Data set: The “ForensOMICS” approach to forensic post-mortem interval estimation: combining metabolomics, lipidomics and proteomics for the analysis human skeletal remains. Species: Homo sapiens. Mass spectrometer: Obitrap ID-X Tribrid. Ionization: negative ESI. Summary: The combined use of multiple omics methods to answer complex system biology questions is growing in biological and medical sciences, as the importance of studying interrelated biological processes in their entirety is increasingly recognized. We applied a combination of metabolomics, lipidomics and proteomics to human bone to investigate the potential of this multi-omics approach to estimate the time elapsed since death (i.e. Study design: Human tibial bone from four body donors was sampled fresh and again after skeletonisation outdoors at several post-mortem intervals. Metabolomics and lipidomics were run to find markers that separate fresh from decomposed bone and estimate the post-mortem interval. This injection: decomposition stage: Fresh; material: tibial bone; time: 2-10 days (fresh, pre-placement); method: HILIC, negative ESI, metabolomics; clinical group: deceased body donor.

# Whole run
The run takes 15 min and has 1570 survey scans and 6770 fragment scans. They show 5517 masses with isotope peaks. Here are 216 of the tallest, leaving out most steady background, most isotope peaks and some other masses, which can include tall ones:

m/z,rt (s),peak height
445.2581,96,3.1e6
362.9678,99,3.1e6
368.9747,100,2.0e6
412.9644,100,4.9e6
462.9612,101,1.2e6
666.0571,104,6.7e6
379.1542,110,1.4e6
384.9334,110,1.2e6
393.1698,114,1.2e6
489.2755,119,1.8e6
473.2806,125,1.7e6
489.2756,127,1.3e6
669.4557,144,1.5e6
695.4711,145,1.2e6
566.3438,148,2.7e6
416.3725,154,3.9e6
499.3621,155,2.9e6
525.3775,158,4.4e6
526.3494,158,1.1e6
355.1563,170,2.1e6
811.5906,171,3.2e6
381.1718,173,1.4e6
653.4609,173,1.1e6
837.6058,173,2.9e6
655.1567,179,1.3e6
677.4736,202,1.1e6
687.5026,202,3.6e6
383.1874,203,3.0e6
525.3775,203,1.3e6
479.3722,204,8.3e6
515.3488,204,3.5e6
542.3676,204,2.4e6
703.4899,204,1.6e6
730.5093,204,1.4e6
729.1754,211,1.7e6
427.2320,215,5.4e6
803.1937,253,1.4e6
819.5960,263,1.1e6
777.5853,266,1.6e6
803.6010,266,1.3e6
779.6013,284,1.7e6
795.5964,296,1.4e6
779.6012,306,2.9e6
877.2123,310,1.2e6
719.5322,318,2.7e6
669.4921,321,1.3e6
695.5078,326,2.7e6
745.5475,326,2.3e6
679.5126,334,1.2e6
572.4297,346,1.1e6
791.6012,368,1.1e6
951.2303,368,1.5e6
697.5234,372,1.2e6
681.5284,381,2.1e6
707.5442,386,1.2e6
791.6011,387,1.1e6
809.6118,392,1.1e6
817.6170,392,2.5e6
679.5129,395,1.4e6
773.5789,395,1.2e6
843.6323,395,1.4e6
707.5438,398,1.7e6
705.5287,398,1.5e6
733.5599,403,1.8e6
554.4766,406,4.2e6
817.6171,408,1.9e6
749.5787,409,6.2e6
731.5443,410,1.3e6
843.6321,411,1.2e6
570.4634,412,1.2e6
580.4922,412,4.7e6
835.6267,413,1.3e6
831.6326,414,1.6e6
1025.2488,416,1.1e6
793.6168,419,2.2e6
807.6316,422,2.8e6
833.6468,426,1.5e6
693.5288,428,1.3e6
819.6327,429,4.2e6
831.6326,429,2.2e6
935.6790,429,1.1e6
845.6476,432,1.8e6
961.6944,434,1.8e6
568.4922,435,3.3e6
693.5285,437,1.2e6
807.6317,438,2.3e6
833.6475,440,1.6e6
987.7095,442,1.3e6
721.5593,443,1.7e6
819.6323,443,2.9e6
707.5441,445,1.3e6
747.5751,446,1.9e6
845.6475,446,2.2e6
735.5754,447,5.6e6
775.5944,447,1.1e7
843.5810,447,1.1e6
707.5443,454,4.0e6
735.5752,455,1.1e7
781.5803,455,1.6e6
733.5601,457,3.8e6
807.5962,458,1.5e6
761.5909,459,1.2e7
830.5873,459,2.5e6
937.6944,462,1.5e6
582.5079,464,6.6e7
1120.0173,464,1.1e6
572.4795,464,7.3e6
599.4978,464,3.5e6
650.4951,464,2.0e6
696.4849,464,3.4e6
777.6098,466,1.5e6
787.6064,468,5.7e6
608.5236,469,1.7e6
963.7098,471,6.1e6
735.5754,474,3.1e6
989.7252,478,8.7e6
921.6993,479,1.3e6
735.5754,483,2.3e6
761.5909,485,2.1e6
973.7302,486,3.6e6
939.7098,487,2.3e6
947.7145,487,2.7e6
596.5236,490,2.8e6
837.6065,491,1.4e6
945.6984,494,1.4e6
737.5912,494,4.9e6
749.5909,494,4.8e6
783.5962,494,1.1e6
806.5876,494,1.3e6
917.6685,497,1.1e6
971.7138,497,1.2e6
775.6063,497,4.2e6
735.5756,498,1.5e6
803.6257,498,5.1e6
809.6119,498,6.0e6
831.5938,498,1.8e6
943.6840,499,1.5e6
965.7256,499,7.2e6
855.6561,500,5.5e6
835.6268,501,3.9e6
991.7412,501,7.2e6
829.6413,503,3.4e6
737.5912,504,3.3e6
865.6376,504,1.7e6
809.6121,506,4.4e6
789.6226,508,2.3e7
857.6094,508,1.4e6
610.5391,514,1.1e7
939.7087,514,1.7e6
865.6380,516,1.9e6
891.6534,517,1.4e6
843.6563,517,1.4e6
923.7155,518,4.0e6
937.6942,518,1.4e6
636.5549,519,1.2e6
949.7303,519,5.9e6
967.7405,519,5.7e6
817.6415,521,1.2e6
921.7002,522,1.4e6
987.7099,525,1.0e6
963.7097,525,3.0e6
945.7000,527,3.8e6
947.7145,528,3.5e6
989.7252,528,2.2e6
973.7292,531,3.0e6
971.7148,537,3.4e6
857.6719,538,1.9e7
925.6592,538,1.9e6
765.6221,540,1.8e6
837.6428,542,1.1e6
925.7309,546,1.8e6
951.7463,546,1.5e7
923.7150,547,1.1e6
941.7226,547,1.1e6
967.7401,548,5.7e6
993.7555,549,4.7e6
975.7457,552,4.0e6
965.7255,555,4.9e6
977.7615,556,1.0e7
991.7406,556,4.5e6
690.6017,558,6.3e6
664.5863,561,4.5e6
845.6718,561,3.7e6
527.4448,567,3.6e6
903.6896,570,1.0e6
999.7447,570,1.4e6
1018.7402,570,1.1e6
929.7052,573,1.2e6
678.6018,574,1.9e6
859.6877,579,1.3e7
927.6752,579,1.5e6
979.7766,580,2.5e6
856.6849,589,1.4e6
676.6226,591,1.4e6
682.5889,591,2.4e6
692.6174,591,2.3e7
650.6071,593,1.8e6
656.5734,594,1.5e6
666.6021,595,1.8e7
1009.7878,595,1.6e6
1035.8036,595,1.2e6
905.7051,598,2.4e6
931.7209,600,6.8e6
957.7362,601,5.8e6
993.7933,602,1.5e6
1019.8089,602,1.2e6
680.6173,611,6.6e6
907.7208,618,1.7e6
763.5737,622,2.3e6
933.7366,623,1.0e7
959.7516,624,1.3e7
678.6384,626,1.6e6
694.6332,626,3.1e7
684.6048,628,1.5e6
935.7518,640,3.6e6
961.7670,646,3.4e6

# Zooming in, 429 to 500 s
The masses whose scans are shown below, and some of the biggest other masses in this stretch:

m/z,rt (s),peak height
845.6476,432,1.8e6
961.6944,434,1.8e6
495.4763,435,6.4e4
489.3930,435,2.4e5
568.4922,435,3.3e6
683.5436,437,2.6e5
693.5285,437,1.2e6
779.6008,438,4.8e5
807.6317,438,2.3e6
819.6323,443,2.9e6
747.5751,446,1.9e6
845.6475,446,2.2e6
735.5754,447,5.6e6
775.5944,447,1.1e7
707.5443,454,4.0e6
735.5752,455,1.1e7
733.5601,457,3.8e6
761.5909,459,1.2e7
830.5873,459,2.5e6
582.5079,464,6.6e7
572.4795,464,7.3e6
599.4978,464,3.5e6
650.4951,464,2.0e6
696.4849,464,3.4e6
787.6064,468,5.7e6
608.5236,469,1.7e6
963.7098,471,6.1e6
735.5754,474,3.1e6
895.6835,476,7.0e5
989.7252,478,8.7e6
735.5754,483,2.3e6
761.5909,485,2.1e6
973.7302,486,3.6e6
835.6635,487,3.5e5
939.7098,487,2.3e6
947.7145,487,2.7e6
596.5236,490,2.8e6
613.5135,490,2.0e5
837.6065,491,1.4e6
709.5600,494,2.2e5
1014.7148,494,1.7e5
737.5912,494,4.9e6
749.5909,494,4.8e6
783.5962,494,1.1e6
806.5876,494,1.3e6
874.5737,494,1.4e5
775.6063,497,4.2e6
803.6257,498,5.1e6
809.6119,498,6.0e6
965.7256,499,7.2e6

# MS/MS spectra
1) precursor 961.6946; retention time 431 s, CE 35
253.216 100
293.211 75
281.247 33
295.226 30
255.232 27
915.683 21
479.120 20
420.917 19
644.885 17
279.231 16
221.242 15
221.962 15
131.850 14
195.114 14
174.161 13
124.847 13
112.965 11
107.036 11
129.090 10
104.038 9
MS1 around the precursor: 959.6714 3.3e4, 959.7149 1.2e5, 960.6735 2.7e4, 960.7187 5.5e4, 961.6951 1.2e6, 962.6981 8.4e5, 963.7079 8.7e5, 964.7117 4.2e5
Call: Losses from the precursor: CH2O2 to 915.683.

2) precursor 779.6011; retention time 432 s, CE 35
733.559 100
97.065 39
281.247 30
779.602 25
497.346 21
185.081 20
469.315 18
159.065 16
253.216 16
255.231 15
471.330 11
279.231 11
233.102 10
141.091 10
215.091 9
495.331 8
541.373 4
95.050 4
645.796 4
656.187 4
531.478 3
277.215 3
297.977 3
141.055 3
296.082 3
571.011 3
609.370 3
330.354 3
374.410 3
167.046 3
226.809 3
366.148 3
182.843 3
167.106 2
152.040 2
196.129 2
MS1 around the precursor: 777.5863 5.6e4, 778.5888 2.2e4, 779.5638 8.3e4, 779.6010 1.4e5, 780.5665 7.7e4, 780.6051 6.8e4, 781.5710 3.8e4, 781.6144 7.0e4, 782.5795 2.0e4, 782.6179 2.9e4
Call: Ion formula probably C46H83O9-.
Peaks:
  m/z 95.050 C6H7O-
  m/z 97.065 C6H9O-
  m/z 141.091 C8H13O2-
  m/z 159.065 C7H11O4-
  m/z 185.081 C9H13O4-
  m/z 215.091 C10H15O5-
  m/z 233.102 C10H17O6-
  m/z 253.216 C16H29O2-
  m/z 255.231 C16H31O2-
  m/z 279.231 C18H31O2-
  m/z 281.247 C18H33O2-
  m/z 469.315 C26H45O7-
  m/z 471.330 C26H47O7-
  m/z 495.331 C28H47O7-
  m/z 497.346 C28H49O7-
  m/z 541.373 C30H53O8-
  m/z 733.559 C44H77O8-
  m/z 779.602 precursor

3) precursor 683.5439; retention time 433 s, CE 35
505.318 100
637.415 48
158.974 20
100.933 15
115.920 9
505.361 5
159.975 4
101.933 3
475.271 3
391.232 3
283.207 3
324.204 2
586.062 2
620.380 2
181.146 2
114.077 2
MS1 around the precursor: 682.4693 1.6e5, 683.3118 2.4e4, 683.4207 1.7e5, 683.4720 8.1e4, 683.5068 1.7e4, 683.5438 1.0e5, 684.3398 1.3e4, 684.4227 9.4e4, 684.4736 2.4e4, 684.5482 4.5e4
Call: Ion formula probably C40H75O8-. Much of the strong signal is not assigned to this ion. The spectrum may be mixed.

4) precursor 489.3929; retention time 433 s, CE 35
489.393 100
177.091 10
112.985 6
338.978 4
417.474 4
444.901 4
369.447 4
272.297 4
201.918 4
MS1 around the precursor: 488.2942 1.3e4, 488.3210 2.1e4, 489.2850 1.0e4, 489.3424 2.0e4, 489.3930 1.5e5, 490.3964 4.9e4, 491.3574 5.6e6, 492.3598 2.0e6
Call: The ion is C31H53O4-. This scan alone may not settle the call.

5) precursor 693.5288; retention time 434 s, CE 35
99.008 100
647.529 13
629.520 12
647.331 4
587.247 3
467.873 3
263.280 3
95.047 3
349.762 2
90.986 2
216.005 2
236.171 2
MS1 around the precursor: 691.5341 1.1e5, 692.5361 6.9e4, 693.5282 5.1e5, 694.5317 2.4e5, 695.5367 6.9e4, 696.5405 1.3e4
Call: Ion C41H73O8-, likely [M-H]- of C41H74O8; structure open. Class: Glycerolipids. This scan alone may not settle the call.
Peaks:
  m/z 99.008 C4H3O3-
  m/z 647.529 C40H71O6-

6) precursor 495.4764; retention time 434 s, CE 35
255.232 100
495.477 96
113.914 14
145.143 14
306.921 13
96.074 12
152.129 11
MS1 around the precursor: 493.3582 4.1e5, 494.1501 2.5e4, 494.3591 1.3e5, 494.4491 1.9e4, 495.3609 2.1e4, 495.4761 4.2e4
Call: A weak lead: FA 32:0;O, C32H64O3, [M-H]-.
Peaks:
  m/z 255.232 C16H31O2-
  m/z 495.477 precursor

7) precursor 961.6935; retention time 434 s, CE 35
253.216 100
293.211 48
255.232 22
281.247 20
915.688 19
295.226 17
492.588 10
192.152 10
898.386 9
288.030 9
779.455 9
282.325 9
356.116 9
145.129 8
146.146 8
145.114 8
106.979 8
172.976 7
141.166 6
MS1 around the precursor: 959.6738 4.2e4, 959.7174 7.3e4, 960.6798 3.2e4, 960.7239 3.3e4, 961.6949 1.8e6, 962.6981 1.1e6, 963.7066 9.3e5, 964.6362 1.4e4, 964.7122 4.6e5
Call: Losses from the precursor: CH2O2 to 915.688.

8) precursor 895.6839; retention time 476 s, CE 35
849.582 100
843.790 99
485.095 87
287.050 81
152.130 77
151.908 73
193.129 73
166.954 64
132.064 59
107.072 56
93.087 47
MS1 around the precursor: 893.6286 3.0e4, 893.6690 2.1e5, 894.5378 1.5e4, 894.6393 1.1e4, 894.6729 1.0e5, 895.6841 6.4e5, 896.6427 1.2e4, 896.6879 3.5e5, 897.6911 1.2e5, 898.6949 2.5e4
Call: Ion formula probably C52H95O11-. Another ion of the same compound would help confirm this. Much of the strong signal is not assigned to this ion.

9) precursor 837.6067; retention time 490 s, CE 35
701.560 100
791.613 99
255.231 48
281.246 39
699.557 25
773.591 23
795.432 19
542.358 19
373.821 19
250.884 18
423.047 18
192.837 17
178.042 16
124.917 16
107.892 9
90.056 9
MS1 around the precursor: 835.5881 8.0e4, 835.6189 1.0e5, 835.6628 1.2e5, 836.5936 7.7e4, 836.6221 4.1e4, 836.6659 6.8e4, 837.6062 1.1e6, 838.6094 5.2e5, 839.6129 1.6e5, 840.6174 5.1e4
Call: Ion formula probably C45H87N2NaO8P-. Another ion of the same compound would help confirm this.
Peaks:
  m/z 90.056 C3H8NO2-
  m/z 255.231 C16H31O2-
  m/z 773.591 C44H83N2NaO5P-

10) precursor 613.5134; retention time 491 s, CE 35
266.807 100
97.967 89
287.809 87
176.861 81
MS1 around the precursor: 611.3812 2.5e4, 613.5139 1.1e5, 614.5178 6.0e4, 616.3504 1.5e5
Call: Reads as inorganic or metal-containing ion.

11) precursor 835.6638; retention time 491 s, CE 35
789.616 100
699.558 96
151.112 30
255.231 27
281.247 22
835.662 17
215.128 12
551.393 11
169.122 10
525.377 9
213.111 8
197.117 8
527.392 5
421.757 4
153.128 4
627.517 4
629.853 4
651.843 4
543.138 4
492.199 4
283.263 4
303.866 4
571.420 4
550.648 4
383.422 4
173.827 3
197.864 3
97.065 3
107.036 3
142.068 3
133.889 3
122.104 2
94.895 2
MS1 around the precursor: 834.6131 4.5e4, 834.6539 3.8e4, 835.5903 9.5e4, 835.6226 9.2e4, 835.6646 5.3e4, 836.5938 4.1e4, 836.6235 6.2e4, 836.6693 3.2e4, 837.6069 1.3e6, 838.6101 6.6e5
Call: Ion formula probably C50H91O9-. The spectrum may be mixed.
Peaks:
  m/z 151.112 C10H15O-
  m/z 153.128 C10H17O-
  m/z 169.122 C10H17O2-
  m/z 197.117 C11H17O3-
  m/z 213.111 C11H17O4-
  m/z 215.128 C11H19O4-
  m/z 255.231 C16H31O2-
  m/z 281.247 C18H33O2-
  m/z 525.377 C30H53O7-
  m/z 527.392 C30H55O7-
  m/z 551.393 C32H55O7-
  m/z 627.517 C37H71O7-
  m/z 789.616 C48H85O8-
  m/z 835.662 precursor

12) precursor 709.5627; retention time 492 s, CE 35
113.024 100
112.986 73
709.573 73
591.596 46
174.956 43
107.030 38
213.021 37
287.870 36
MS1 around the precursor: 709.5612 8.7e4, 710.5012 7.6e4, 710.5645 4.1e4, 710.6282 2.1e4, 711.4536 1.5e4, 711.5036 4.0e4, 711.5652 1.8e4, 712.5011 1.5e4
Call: Ion formula probably C42H77O8-. Another ion of the same compound would help confirm this. Much of the strong signal is not assigned to this ion.

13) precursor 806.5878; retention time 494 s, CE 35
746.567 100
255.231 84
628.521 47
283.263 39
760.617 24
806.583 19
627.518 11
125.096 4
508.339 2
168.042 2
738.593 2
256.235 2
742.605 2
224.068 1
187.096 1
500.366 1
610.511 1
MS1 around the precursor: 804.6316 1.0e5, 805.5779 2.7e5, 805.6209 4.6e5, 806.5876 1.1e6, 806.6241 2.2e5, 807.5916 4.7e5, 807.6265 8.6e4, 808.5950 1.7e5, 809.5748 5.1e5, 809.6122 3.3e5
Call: Lipid: PC 16:0_18:0 (C42H84NO8P, [M+HCOO]-).
Peaks:
  m/z 125.096 C8H13O-
  m/z 255.231 C16H31O2-
  m/z 283.263 C18H35O2-
  m/z 627.518 C37H71O7-
  m/z 746.567 C41H81NO8P-
  m/z 806.583 precursor

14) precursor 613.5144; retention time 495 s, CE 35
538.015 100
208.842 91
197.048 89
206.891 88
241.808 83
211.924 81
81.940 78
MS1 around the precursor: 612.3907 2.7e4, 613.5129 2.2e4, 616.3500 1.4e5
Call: Reads as inorganic or metal-containing ion.

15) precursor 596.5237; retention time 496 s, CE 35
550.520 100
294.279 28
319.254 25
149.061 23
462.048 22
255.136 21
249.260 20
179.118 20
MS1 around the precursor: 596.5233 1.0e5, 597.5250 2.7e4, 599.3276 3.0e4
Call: Ion formula probably C36H70NO5-.
Peaks:
  m/z 149.061 C9H9O2-
  m/z 249.260 C18H33-
  m/z 294.279 C19H36NO-
  m/z 550.520 C35H68NO3-

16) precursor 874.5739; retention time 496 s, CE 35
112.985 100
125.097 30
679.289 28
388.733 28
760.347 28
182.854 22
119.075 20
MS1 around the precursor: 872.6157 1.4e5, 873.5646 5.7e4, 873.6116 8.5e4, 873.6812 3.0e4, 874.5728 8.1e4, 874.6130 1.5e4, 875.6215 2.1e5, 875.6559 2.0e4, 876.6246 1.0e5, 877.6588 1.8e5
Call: Comes out with scan 13, and the two masses fit one molecule, C42H84NO8P, as [M+HCOO]- there and [M+HCOO+HCOONa]- here. The ion is then C44H86NNaO12P-.
Peaks:
  m/z 112.985 C2H2NaO4-
  m/z 125.097 C8H13O-

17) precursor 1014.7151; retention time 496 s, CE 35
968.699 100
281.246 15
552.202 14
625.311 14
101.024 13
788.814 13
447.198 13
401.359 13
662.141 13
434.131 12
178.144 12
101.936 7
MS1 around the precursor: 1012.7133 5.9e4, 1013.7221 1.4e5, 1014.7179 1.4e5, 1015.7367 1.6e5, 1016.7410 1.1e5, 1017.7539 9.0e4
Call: Ion C59H101NO10P-, likely [M+HCOO]- of C58H100NO8P; structure open.
Peaks:
  m/z 101.024 C4H5O3-
  m/z 178.144 C8H20NO3-
  m/z 281.246 C18H33O2-
  m/z 401.359 C24H49O4-
  m/z 625.311 C32H50O10P-
  m/z 968.699 C58H99NO8P-

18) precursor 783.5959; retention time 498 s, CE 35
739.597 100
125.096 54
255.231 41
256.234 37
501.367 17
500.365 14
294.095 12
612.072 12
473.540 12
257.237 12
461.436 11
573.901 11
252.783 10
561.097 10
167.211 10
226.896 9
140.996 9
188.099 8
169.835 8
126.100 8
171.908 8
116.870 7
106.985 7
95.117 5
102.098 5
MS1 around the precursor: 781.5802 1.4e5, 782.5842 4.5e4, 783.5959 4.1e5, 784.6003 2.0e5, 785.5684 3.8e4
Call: The ion is C45H83O10-. Another ion of the same compound would help confirm this.

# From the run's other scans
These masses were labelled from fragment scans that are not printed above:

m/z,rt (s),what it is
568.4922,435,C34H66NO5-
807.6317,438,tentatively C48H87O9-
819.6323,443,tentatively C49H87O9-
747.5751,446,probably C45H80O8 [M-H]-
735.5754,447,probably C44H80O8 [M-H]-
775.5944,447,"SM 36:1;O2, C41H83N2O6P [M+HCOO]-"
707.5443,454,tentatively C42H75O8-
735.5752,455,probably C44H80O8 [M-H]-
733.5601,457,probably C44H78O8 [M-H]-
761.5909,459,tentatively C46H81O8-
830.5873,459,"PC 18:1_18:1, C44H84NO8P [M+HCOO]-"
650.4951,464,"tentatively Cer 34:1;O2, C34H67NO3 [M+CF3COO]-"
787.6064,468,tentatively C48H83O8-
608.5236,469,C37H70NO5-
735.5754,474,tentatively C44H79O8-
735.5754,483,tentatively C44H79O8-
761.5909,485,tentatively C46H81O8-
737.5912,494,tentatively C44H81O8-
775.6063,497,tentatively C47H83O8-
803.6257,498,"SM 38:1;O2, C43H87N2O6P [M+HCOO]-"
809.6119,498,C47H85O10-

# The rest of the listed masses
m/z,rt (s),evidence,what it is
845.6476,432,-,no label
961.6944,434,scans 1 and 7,no label
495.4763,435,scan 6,"tentatively FA 32:0;O, C32H64O3 [M-H]-"
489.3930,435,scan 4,probably C31H53O4-
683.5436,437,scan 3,tentatively C40H75O8- (the spectrum may be mixed)
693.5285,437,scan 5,probably C41H74O8 [M-H]-
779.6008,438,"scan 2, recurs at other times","tentatively C46H83O9- (perhaps background, or a peak's tail)"
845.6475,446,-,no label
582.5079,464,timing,probably [M+HCOO]- of the molecule that gives 650.4951 (tentatively Cer 34:1;O2)
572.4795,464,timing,probably [M+Cl]- of the molecule that gives 650.4951 (tentatively Cer 34:1;O2)
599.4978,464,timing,probably [M+NO3]- of the molecule that gives 650.4951 (tentatively Cer 34:1;O2)
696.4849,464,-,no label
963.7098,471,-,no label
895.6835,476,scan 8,tentatively C52H95O11- (the spectrum may be mixed)
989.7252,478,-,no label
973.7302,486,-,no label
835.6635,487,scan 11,tentatively C50H91O9- (the spectrum may be mixed)
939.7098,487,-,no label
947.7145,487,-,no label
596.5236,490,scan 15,tentatively C36H70NO5-
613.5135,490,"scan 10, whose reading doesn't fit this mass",no label
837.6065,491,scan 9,tentatively C45H87N2NaO8P-
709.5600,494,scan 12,tentatively C42H77O8- (the spectrum may be mixed)
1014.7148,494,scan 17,probably C58H100NO8P [M+HCOO]-
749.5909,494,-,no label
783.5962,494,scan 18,probably C45H83O10-
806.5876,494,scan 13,"PC 16:0_18:0, C42H84NO8P [M+HCOO]-"
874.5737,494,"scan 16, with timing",probably [M+HCOO+HCOONa]- of the molecule that gives 806.5876 (PC 16:0_18:0)
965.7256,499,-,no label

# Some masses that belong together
- At 464 s, 4 masses probably come from one molecule, tentatively Cer 34:1;O2 (C34H67NO3): 650.4951 [M+CF3COO]-, 582.5079 [M+HCOO]-, 572.4795 [M+Cl]- and 599.4978 [M+NO3]-.
- At 494 s, 2 masses probably come from one molecule, PC 16:0_18:0 (C42H84NO8P): 806.5876 [M+HCOO]- and 874.5737 [M+HCOO+HCOONa]-.